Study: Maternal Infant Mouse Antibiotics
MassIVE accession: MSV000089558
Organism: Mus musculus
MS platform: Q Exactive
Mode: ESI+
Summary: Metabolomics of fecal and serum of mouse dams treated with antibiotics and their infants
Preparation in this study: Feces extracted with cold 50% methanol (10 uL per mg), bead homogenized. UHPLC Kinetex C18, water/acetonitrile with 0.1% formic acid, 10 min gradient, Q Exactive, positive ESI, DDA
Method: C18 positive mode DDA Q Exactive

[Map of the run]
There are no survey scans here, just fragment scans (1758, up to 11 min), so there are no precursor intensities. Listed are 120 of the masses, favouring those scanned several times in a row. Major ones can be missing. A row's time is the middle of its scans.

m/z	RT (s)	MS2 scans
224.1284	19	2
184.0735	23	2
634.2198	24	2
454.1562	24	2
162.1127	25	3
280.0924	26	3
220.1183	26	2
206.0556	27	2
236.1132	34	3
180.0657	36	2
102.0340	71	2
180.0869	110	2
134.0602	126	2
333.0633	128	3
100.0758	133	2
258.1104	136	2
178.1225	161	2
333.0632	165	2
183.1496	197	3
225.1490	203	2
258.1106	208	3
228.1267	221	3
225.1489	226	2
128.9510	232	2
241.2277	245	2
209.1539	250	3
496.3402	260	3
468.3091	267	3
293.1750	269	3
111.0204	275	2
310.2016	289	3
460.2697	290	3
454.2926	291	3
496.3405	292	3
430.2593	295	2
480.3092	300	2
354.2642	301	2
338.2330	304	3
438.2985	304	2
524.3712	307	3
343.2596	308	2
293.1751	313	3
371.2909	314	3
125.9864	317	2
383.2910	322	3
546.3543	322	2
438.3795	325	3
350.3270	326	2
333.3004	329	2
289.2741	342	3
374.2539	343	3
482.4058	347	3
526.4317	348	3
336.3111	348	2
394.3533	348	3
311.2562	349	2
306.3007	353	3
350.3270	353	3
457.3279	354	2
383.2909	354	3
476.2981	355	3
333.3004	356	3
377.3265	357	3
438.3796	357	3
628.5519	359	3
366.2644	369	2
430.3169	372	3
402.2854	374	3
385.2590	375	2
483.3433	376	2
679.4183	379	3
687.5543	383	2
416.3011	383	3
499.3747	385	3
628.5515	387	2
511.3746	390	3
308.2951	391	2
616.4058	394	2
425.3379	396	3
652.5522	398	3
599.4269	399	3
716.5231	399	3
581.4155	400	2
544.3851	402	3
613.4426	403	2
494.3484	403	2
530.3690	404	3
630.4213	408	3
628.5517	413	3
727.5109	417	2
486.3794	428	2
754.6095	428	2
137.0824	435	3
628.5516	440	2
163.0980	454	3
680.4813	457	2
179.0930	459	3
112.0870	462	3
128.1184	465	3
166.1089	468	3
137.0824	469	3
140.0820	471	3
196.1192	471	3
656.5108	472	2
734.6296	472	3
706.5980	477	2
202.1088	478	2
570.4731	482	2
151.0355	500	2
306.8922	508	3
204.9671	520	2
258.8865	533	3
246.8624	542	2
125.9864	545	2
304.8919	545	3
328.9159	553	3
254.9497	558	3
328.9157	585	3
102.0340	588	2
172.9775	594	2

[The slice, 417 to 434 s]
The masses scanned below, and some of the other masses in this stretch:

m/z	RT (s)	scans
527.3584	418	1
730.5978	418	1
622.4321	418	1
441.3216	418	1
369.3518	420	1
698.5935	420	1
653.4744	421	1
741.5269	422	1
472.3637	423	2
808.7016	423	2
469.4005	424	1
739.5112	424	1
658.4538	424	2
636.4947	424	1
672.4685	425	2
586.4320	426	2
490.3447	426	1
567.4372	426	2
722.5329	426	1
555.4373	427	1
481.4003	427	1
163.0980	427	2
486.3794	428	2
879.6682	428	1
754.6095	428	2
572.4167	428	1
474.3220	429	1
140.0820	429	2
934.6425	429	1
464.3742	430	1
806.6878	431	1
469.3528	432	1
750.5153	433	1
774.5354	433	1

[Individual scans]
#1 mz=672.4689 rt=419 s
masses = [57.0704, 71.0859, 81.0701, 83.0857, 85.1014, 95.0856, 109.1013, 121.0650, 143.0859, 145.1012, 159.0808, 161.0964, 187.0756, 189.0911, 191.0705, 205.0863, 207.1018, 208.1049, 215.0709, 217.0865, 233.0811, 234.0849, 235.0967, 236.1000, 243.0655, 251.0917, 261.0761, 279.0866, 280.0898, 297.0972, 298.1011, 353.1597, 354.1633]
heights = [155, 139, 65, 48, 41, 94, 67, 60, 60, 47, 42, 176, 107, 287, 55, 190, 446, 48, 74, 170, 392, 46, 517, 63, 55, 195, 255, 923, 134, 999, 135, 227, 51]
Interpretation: Low-mass fragments fit 109.1013 C8H13+, 95.0856 C7H11+, 81.0701 C6H9+, 71.0859 C5H11+, 57.0704 C4H9+.

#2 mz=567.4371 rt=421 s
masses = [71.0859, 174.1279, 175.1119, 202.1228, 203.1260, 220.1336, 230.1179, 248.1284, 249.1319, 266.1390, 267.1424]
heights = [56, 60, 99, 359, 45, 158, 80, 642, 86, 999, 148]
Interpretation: Fragment formulas: 266.1390 C14H20NO4+, 248.1284 C14H18NO3+, 230.1179 C14H16NO2+, 220.1336 C13H18NO2+, 202.1228 C13H16NO+, 175.1119 C12H15O+. Best ion formula, uncertain: C32H59N2O6+.

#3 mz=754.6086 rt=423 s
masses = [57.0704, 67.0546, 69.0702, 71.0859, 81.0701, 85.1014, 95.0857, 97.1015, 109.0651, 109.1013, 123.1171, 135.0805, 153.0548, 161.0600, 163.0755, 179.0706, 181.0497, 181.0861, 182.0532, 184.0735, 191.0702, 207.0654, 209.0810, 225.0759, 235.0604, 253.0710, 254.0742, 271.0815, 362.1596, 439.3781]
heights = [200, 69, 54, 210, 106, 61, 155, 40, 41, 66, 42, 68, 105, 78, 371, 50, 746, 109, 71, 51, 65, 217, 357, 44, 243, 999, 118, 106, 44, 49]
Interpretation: Low-mass fragments fit 153.0548 C8H9O3+, 95.0857 C7H11+, 81.0701 C6H9+, 71.0859 C5H11+, 57.0704 C4H9+.

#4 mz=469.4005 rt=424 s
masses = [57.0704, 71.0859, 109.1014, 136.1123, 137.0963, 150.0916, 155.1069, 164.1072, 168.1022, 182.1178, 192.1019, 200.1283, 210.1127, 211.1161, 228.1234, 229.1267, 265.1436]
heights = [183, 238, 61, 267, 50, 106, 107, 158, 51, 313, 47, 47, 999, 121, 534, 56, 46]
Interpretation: Best ion formula, uncertain: C27H53N2O4+. This ion alone may not settle the call.

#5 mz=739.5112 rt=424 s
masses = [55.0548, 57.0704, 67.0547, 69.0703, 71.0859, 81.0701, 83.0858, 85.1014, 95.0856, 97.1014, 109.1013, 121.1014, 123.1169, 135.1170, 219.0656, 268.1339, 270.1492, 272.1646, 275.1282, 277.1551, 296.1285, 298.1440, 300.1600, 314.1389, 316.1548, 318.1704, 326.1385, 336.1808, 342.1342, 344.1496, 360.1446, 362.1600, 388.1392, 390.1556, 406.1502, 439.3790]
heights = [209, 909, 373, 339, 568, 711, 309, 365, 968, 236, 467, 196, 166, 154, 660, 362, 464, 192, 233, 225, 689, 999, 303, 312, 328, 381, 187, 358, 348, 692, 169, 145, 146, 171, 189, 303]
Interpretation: Ranked ion formulas (unconfirmed): C40H71N2O10+, score 0.57. Assuming C40H71N2O10+: assigned ions: 298.1440 C18H20NO3+, 95.0856 C7H11+, 81.0701 C6H9+, 57.0704 C4H9+.

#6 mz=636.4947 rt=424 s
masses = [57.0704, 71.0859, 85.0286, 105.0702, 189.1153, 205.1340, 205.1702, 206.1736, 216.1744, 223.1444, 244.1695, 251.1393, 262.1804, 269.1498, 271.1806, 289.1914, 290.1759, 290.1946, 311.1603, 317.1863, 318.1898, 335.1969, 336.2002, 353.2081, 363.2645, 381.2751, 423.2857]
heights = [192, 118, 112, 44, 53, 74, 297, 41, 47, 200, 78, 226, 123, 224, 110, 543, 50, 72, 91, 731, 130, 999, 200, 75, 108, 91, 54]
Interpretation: Low-mass fragments fit 85.0286 C4H5O2+, 71.0859 C5H11+, 57.0704 C4H9+. Ranked ion formulas (unconfirmed): C36H66N3O6+, score 0.21.

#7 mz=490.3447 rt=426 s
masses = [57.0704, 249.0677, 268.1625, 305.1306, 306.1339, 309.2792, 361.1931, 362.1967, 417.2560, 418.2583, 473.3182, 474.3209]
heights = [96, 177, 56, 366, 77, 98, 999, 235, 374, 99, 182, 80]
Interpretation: Neutral losses: NH3 to 473.3182. Best ion formula, uncertain: C29H49NO3P+. This scan alone may not settle the call.
Chance of each structure for C29H45O3P [M+NH4]+: bis(2,4-ditert-butylphenyl) methyl phosphite, COP(Oc1ccc(C(C)(C)C)cc1C(C)(C)C)Oc1ccc(C(C)(C)C)cc1C(C)(C)C: 29% | CC(C)(C)c1ccc(OP(C)(=O)Oc2ccc(C(C)(C)C)cc2C(C)(C)C)c(C(C)(C)C)c1: 8% | not listed: 63%

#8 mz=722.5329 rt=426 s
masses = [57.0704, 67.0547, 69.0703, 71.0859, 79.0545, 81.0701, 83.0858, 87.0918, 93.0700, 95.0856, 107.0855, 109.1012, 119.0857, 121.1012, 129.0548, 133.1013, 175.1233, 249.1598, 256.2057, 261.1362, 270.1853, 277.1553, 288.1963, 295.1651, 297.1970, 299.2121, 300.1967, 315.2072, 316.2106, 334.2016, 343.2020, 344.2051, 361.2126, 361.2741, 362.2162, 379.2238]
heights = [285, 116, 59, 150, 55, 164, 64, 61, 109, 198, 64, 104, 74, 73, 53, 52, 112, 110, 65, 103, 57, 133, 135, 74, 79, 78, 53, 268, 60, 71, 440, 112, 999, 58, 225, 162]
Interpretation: Low-mass fragments fit 95.0856 C7H11+, 81.0701 C6H9+, 71.0859 C5H11+, 67.0547 C5H7+, 57.0704 C4H9+. Ranked ion formulas (unconfirmed): C40H72N3O8+, score 0.47.

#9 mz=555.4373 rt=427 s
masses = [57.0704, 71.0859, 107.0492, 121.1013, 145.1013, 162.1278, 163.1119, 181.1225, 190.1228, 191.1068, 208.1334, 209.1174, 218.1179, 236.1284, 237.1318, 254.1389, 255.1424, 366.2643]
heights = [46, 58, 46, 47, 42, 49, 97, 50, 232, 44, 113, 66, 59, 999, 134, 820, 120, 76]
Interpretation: Peaks explained: 254.1389 C13H20NO4+, 236.1284 C13H18NO3+, 190.1228 C12H16NO+. Best ion formula, uncertain: C31H59N2O6+.

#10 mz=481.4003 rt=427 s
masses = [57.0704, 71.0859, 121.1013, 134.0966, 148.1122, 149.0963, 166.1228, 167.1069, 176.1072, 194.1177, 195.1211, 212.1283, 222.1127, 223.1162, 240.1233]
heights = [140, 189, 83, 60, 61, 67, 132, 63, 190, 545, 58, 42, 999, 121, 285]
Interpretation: Peaks explained: 222.1127 C12H16NO3+, 194.1177 C11H16NO2+. Ion C28H53N2O4+, likely [M+NH4]+ of C28H49NO4; structure open.

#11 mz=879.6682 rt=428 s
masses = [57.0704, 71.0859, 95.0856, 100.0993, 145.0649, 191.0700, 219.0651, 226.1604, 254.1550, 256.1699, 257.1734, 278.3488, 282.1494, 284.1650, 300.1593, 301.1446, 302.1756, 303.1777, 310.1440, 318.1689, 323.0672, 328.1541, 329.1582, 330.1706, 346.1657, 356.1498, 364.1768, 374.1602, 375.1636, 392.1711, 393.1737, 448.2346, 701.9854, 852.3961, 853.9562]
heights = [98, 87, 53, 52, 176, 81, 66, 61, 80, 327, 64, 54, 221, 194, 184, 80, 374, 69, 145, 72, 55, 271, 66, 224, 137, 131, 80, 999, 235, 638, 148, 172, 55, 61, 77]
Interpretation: Low-mass fragments fit 95.0856 C7H11+, 71.0859 C5H11+, 57.0704 C4H9+.

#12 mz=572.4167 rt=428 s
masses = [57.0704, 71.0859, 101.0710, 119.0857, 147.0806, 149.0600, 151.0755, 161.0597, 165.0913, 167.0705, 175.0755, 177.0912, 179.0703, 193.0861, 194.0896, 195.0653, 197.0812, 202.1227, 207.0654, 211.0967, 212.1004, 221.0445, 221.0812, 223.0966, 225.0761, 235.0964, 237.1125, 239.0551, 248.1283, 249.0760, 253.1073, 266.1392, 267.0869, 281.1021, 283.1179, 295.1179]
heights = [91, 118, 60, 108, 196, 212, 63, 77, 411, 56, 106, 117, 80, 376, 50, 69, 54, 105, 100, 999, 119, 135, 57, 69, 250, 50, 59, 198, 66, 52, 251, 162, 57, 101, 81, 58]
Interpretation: Ion C31H58NO8+, likely [M+NH4]+ of C31H54O8; structure open. This scan alone may not settle the call.

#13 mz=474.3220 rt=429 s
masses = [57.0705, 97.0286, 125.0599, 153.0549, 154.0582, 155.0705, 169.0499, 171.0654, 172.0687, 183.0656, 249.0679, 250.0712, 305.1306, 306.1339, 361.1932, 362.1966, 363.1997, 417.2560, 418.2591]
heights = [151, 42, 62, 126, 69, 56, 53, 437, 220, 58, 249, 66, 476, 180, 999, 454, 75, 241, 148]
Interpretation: Neutral losses: C4H8 to 418.2591. Best ion formula, uncertain: C29H46O3P+. What was isolated is the M+1 isotope of that ion.

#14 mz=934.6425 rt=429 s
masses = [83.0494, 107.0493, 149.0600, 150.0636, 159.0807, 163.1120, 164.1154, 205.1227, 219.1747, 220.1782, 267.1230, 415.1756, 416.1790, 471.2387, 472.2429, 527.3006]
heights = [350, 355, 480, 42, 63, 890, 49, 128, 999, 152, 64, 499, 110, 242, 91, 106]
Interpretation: Fragment formulas: 415.1756 C23H27O7+, 219.1747 C15H23O+, 163.1120 C11H15O+, 149.0600 C9H9O2+. [M+NH4]+ of C56H84O10; best candidate, uncertain: CC(C)(C)c1cc(CCC(=O)OCC(CO)(COC(=O)CCc2cc(C(C)(C)C)c(O)c(C(C)(C)C)c2)COC(=O)CCc2cc(C(C)(C)C)c(O)c(C(C)(C)C)c2)cc(C(C)(C)C)c1O.
Chance of each structure for C56H84O10 [M+NH4]+: CC(C)(C)c1cc(CCC(=O)OCC(CO)(COC(=O)CCc2cc(C(C)(C)C)c(O)c(C(C)(C)C)c2)COC(=O)CCc2cc(C(C)(C)C)c(O)c(C(C)(C)C)c2)cc(C(C)(C)C)c1O: 68% | not listed: 32%

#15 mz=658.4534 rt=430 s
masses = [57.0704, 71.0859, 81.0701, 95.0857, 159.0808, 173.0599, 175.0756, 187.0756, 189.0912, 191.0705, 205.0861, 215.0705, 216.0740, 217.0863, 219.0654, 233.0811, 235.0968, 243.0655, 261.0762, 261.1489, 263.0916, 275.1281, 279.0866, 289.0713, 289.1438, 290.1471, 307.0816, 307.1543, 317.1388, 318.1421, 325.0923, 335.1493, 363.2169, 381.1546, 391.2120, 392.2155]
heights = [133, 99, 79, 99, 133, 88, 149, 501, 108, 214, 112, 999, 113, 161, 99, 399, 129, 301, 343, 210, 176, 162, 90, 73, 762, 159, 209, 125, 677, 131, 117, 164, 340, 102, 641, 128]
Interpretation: Peaks explained: 317.1388 C18H21O5+, 289.1438 C17H21O4+, 261.0762 C14H13O5+, 233.0811 C13H13O4+, 215.0705 C13H11O3+, 187.0756 C12H11O2+. Best ion formula, uncertain: C35H64NO10+.

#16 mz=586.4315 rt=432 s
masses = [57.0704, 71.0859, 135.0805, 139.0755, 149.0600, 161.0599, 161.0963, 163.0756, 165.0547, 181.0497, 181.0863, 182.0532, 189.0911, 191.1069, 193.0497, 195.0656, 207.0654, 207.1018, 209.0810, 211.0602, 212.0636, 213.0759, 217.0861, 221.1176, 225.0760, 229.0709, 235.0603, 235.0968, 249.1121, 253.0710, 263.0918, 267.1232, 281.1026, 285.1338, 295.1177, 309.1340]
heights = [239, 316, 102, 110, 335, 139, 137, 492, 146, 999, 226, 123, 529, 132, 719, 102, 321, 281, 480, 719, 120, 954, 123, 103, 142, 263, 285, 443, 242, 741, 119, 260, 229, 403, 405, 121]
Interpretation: Ion C32H60NO8+, likely [M+NH4]+ of C32H56O8; structure open. This scan alone may not settle the call.

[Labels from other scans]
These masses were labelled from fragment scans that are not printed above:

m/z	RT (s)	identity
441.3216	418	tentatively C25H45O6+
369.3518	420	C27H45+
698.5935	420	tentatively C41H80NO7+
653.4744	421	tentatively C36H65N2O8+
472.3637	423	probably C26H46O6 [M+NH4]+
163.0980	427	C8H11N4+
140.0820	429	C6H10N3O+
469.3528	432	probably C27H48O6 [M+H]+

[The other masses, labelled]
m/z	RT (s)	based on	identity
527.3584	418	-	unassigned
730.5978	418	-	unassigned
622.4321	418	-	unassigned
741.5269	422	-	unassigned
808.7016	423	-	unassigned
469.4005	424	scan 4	tentatively C27H53N2O4+
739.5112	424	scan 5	unassigned
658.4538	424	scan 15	tentatively C35H64NO10+
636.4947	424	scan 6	unassigned
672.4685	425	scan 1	unassigned
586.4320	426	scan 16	probably C32H56O8 [M+NH4]+
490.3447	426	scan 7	tentatively C29H49NO3P+
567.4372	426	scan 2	tentatively C32H59N2O6+
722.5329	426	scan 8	unassigned
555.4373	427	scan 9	tentatively C31H59N2O6+
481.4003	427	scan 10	probably C28H49NO4 [M+NH4]+
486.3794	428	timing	probably [M+NH4]+ of the molecule that gives 469.3528 (C27H48O6)
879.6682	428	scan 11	unassigned
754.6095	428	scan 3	unassigned
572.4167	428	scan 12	probably C31H54O8 [M+NH4]+
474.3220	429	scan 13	perhaps an isotope peak of C29H46O3P+
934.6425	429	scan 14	tentatively CC(C)(C)c1cc(CCC(=O)OCC(CO)(COC(=O)CCc2cc(C(C)(C)C)c(O)c(C(C)(C)C)c2)COC(=O)CCc2cc(C(C)(C)C)c(O)c(C(C)(C)C)c2)cc(C(C)(C)C)c1O, C56H84O10 [M+NH4]+, usually a lab contaminant
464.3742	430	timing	probably [M+H]+ of the molecule that gives 481.4003 (C28H49NO4)
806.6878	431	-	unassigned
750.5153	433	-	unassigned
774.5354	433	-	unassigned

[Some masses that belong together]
- At 427 s, 2 masses probably come from one molecule, C28H49NO4: 481.4003 [M+NH4]+ and 464.3742 [M+H]+.
- At 432 s, 2 masses probably come from one molecule, C27H48O6: 469.3528 [M+H]+ and 486.3794 [M+NH4]+.